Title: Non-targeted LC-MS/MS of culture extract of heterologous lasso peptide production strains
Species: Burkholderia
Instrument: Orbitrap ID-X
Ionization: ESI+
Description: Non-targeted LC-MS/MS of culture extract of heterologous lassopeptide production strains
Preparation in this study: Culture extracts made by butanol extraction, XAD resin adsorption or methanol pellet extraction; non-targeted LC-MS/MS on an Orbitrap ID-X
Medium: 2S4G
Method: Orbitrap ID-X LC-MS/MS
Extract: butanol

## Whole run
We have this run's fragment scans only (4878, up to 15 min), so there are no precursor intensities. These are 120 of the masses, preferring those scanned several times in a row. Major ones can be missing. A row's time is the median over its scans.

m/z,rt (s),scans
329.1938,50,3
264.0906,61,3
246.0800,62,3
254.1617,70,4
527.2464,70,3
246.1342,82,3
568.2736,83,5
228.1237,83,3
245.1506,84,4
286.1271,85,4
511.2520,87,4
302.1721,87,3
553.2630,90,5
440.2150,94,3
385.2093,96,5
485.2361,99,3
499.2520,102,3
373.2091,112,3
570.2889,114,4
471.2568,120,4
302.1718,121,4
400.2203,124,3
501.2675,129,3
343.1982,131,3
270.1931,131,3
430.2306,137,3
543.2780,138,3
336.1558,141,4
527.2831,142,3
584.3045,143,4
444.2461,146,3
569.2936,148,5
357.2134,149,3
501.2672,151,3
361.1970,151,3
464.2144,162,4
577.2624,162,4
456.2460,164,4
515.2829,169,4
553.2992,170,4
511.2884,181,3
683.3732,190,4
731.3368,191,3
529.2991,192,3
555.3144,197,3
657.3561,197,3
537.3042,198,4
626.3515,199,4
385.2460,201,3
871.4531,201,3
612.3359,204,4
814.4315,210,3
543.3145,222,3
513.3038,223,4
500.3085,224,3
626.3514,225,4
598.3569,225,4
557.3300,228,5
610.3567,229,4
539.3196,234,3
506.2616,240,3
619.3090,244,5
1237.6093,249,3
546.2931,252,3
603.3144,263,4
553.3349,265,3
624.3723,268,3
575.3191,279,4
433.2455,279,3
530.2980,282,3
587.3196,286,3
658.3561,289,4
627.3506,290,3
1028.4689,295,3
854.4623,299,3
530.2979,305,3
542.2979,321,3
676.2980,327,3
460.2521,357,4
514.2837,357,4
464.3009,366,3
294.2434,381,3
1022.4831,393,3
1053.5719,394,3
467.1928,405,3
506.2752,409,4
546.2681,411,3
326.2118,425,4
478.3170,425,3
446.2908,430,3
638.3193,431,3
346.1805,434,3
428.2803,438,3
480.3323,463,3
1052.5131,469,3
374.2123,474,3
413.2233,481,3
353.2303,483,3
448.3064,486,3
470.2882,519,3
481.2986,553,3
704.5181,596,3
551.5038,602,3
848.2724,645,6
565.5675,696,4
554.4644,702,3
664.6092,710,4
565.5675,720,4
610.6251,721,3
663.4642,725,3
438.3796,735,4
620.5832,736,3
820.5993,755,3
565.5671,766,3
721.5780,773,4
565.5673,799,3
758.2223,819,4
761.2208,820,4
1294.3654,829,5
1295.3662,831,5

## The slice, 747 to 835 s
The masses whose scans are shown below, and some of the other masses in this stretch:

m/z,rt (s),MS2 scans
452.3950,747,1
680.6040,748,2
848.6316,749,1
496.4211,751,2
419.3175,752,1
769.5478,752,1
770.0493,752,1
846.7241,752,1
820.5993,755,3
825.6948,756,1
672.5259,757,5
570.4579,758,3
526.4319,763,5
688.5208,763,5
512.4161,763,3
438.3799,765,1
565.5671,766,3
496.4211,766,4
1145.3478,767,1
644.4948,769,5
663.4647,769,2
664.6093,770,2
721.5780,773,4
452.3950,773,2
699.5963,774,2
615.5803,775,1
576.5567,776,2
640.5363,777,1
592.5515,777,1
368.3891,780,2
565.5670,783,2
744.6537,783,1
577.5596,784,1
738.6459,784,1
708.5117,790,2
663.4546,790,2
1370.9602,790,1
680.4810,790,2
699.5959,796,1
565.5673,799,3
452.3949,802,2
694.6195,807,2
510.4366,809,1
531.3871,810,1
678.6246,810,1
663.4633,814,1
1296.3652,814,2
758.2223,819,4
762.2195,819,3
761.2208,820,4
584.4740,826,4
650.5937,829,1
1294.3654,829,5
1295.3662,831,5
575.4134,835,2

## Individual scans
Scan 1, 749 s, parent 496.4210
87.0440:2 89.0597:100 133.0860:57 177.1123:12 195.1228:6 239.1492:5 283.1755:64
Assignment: Ion C26H58NO7+, likely [M+NH4]+ of C26H54O7; structure open. Likely class: Organooxygen compounds.

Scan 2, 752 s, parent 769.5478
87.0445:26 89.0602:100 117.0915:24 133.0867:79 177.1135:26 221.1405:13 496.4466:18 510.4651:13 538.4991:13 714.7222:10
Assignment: Low-mass fragments fit 117.0915 C6H13O2+, 89.0602 C4H9O2+, 87.0445 C4H7O2+. Often a marker: 89.0602 (polyethylene glycol unit); isomers are possible.

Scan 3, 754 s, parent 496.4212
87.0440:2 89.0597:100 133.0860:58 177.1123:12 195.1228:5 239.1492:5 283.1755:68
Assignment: Ion C26H58NO7+, likely [M+NH4]+ of C26H54O7; structure open. Likely class: Organooxygen compounds.

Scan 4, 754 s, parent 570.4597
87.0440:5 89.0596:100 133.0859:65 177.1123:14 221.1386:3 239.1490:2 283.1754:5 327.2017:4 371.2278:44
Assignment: Ion C29H64NO9+, likely [M+NH4]+ of C29H60O9; structure open. Likely class: Organooxygen compounds.
Chance of each structure for C29H60O9 [M+NH4]+: CCCCCCCCCCCC(C)OCCOCCOCCOCCOCCOCCOCCOCCO, p=26%; CCCCCCCCCCCCCOCCOCCOCCOCCOCCOCCOCCOCCO, p=14%; CCCCCCCCCCC(CC)OCCOCCOCCOCCOCCOCCOCCOCCO (in silico), p=4%; CCCCCCC(CCCCCC)OCCOCCOCCOCCOCCOCCOCCOCCO (in silico), p=3%; none of these, p=53%

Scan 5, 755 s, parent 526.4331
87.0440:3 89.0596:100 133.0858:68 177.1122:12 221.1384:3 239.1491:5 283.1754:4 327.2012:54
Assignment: Ion C27H60NO8+, likely [M+NH4]+ of C27H56O8; structure open. Likely class: Organooxygen compounds.
Chance of each structure for C27H56O8 [M+NH4]+: CCCCCCCCCCCCCOCCOCCOCCOCCOCCOCCOCCO, p=19%; CCCCCCCCCCCC(C)OCCOCCOCCOCCOCCOCCOCCO (in silico), p=10%; none of these, p=71%

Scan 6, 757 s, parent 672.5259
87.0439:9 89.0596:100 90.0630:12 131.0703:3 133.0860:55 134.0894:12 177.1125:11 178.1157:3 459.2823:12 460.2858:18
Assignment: Ion C34H74NO11+, likely [M+NH4]+ of C34H70O11; structure open. Likely class: Organooxygen compounds.
Chance of each structure for C34H70O11 [M+NH4]+: CCCCCCCCCCCCCCOCCOCCOCCOCCOCCOCCOCCOCCOCCOCCO, p=28%; CCCCCCCCCCCCC(C)OCCOCCOCCOCCOCCOCCOCCOCCOCCOCCO (in silico), p=5%; none of these, p=67%

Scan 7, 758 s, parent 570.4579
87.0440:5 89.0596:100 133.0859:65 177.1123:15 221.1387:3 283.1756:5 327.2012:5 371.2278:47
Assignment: Ion C29H64NO9+, likely [M+NH4]+ of C29H60O9; structure open. Likely class: Organooxygen compounds.
Chance of each structure for C29H60O9 [M+NH4]+: CCCCCCCCCCCC(C)OCCOCCOCCOCCOCCOCCOCCOCCO, p=26%; CCCCCCCCCCCCCOCCOCCOCCOCCOCCOCCOCCOCCO, p=14%; CCCCCCCCCCC(CC)OCCOCCOCCOCCOCCOCCOCCOCCO (in silico), p=4%; CCCCCCC(CCCCCC)OCCOCCOCCOCCOCCOCCOCCOCCO (in silico), p=3%; none of these, p=53%

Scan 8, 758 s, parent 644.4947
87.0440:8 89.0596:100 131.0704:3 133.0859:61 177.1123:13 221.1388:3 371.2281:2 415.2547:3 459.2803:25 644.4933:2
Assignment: Ion C32H70NO11+, likely [M+NH4]+ of C32H66O11; structure open. Likely class: Organooxygen compounds.
Chance of each structure for C32H66O11 [M+NH4]+: CCCCCCCCCCCCOCCOCCOCCOCCOCCOCCOCCOCCOCCOCCO, p=37%; CC(C)CC(C)CC(CC(C)C)OCCOCCOCCOCCOCCOCCOCCOCCOCCOCCO, p=6%; CCCCCCCCCCC(C)OCCOCCOCCOCCOCCOCCOCCOCCOCCOCCO (in silico), p=4%; none of these, p=53%

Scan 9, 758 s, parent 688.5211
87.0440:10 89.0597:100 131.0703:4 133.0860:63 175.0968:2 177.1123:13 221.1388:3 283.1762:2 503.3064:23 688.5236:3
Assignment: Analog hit: Polidocanol | CCCCCCCCCCCCOCCOCCOCCOCCOCCOCCOCCOCCOCCO | [M+NH4]+ | delta +88.0524 | +C4H8O2. So [M+NH4]+ of C34H70O12. The formula is firmer than the structure.

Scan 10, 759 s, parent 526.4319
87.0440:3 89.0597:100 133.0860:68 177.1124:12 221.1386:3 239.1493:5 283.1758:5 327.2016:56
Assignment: Ion C27H60NO8+, likely [M+NH4]+ of C27H56O8; structure open.
Chance of each structure for C27H56O8 [M+NH4]+: CCCCCCCCCCCCCOCCOCCOCCOCCOCCOCCOCCO, p=19%; CCCCCCCCCCCC(C)OCCOCCOCCOCCOCCOCCOCCO (in silico), p=10%; none of these, p=71%

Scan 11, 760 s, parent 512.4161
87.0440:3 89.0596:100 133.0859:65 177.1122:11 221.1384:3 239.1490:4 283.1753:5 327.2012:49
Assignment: Ion C26H58NO8+, likely [M+NH4]+ of C26H54O8; structure open. Likely class: Organooxygen compounds.

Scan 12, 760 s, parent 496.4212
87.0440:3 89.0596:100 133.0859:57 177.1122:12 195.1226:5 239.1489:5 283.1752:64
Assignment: Ion C26H58NO7+, likely [M+NH4]+ of C26H54O7; structure open. Likely class: Organooxygen compounds.

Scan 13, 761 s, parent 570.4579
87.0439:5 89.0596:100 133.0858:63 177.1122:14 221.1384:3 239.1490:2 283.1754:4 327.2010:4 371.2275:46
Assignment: Ion C29H64NO9+, likely [M+NH4]+ of C29H60O9; structure open. Likely class: Organooxygen compounds.
Chance of each structure for C29H60O9 [M+NH4]+: CCCCCCCCCCCC(C)OCCOCCOCCOCCOCCOCCOCCOCCO, p=26%; CCCCCCCCCCCCCOCCOCCOCCOCCOCCOCCOCCOCCO, p=14%; CCCCCCCCCCC(CC)OCCOCCOCCOCCOCCOCCOCCOCCO (in silico), p=4%; CCCCCCC(CCCCCC)OCCOCCOCCOCCOCCOCCOCCOCCO (in silico), p=3%; none of these, p=53%

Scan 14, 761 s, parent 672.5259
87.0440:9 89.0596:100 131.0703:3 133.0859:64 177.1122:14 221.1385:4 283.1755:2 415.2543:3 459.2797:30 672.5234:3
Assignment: Ion C34H74NO11+, likely [M+NH4]+ of C34H70O11; structure open. Likely class: Organooxygen compounds.
Chance of each structure for C34H70O11 [M+NH4]+: CCCCCCCCCCCCCCOCCOCCOCCOCCOCCOCCOCCOCCOCCOCCO, p=28%; CCCCCCCCCCCCC(C)OCCOCCOCCOCCOCCOCCOCCOCCOCCOCCO (in silico), p=5%; none of these, p=67%

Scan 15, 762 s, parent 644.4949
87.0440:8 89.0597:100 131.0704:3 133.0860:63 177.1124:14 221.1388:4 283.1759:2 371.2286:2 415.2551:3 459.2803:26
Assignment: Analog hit: Polidocanol | CCCCCCCCCCCCOCCOCCOCCOCCOCCOCCOCCOCCOCCO | [M+NH4]+ | delta +44.0262 | +C2H4O. So [M+NH4]+ of C32H66O11. The formula is firmer than the structure.

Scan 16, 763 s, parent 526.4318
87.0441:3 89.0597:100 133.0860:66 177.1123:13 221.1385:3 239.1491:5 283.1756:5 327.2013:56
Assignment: Ion C27H60NO8+, likely [M+NH4]+ of C27H56O8; structure open. Likely class: Organooxygen compounds.
Chance of each structure for C27H56O8 [M+NH4]+: CCCCCCCCCCCCCOCCOCCOCCOCCOCCOCCOCCO, p=19%; CCCCCCCCCCCC(C)OCCOCCOCCOCCOCCOCCOCCO (in silico), p=10%; none of these, p=71%

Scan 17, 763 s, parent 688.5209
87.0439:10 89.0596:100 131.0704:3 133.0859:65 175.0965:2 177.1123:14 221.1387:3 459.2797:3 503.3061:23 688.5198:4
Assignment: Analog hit: Polidocanol | CCCCCCCCCCCCOCCOCCOCCOCCOCCOCCOCCOCCOCCO | [M+NH4]+ | delta +88.0524 | +C4H8O2. That gives C34H70O12 ([M+NH4]+). Treat the relationship as a lead only.

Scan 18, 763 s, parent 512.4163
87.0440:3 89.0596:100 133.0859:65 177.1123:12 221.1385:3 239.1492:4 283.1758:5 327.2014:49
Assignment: Ion C26H58NO8+, likely [M+NH4]+ of C26H54O8; structure open. Likely class: Organooxygen compounds.

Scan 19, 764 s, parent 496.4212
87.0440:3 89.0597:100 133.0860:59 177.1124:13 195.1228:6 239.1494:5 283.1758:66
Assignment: Ion C26H58NO7+, likely [M+NH4]+ of C26H54O7; structure open.

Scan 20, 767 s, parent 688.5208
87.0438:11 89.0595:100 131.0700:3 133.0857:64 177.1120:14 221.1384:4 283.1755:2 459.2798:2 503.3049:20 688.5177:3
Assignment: Level 3: related to the [M+NH4]+ ion of Polidocanol, CCCCCCCCCCCCOCCOCCOCCOCCOCCOCCOCCOCCOCCO, with +C4H8O2 (+88.0524 Da). That gives C34H70O12 ([M+NH4]+). The formula is firmer than the structure.

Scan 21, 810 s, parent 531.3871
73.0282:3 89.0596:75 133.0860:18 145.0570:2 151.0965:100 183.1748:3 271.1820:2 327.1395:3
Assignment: Ion C27H56NaO8+, likely [M+Na]+ of C27H56O8; structure open. Likely class: Organooxygen compounds. This ion alone may not settle the call.

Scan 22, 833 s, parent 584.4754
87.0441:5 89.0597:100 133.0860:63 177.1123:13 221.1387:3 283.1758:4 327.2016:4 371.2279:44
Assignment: Ion C30H66NO9+, likely [M+NH4]+ of C30H62O9; structure open.
Chance of each structure for C30H62O9 [M+NH4]+: CCCCCCCCCCCCCCOCCOCCOCCOCCOCCOCCOCCOCCO, p=56%; none of these, p=44%

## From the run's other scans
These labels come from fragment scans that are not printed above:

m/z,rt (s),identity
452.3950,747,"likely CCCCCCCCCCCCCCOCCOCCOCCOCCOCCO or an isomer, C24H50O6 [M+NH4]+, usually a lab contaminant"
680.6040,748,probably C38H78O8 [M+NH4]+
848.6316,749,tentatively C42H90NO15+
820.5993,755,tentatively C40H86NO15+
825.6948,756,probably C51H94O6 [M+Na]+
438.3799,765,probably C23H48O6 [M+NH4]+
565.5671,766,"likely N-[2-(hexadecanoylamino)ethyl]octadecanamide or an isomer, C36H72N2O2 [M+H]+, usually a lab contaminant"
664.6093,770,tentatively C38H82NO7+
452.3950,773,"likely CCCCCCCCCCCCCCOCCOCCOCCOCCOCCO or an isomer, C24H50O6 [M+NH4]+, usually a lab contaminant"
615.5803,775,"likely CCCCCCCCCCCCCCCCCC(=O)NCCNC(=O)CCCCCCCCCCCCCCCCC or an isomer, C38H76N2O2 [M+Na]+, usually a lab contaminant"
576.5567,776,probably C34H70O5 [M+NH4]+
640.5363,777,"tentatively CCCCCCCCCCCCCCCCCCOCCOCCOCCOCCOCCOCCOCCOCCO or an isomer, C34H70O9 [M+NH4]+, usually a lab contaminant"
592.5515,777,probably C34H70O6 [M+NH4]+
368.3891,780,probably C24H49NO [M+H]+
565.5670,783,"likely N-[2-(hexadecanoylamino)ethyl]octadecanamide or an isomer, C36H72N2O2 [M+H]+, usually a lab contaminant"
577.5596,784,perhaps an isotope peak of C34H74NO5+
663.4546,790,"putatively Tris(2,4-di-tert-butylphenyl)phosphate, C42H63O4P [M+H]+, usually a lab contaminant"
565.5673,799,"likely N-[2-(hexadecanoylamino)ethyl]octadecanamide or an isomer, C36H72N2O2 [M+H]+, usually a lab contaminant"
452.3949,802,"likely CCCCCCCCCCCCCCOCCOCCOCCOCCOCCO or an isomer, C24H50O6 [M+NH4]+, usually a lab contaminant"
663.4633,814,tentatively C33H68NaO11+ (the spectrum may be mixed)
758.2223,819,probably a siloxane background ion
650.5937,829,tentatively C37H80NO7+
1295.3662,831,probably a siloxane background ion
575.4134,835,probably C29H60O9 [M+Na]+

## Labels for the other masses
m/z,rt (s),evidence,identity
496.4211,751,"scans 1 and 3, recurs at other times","probably C26H54O7 [M+NH4]+ (perhaps background, or a peak's tail)"
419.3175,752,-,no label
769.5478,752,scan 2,no label
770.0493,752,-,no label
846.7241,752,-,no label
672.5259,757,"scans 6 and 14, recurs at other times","probably C34H70O11 [M+NH4]+ (perhaps background, or a peak's tail)"
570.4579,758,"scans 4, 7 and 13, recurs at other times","probably C29H60O9 [M+NH4]+ (perhaps background, or a peak's tail)"
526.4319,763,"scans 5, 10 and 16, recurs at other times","probably C27H56O8 [M+NH4]+ (perhaps background, or a peak's tail)"
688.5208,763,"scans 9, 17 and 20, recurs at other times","probably C34H70O12 [M+NH4]+ (perhaps background, or a peak's tail)"
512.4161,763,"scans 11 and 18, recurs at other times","probably C26H54O8 [M+NH4]+ (perhaps background, or a peak's tail)"
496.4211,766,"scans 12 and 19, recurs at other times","probably C26H54O7 [M+NH4]+ (perhaps background, or a peak's tail)"
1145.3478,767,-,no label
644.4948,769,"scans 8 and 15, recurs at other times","probably C32H66O11 [M+NH4]+ (perhaps background, or a peak's tail)"
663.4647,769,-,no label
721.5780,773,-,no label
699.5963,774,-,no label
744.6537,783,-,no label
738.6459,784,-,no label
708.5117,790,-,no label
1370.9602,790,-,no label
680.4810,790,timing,"probably [M+NH4]+ of the molecule that gives 663.4546 (putatively Tris(2,4-di-tert-butylphenyl)phosphate), usually a lab contaminant"
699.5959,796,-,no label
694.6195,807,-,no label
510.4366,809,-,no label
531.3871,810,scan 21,probably C27H56O8 [M+Na]+
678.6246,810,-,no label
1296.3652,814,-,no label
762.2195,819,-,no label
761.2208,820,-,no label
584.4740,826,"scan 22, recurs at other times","probably C30H62O9 [M+NH4]+ (perhaps background, or a peak's tail)"
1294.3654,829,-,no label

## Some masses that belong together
- At 790 s, 2 masses probably come from one molecule, putatively Tris(2,4-di-tert-butylphenyl)phosphate (C42H63O4P), usually a lab contaminant: 663.4546 [M+H]+ and 680.4810 [M+NH4]+.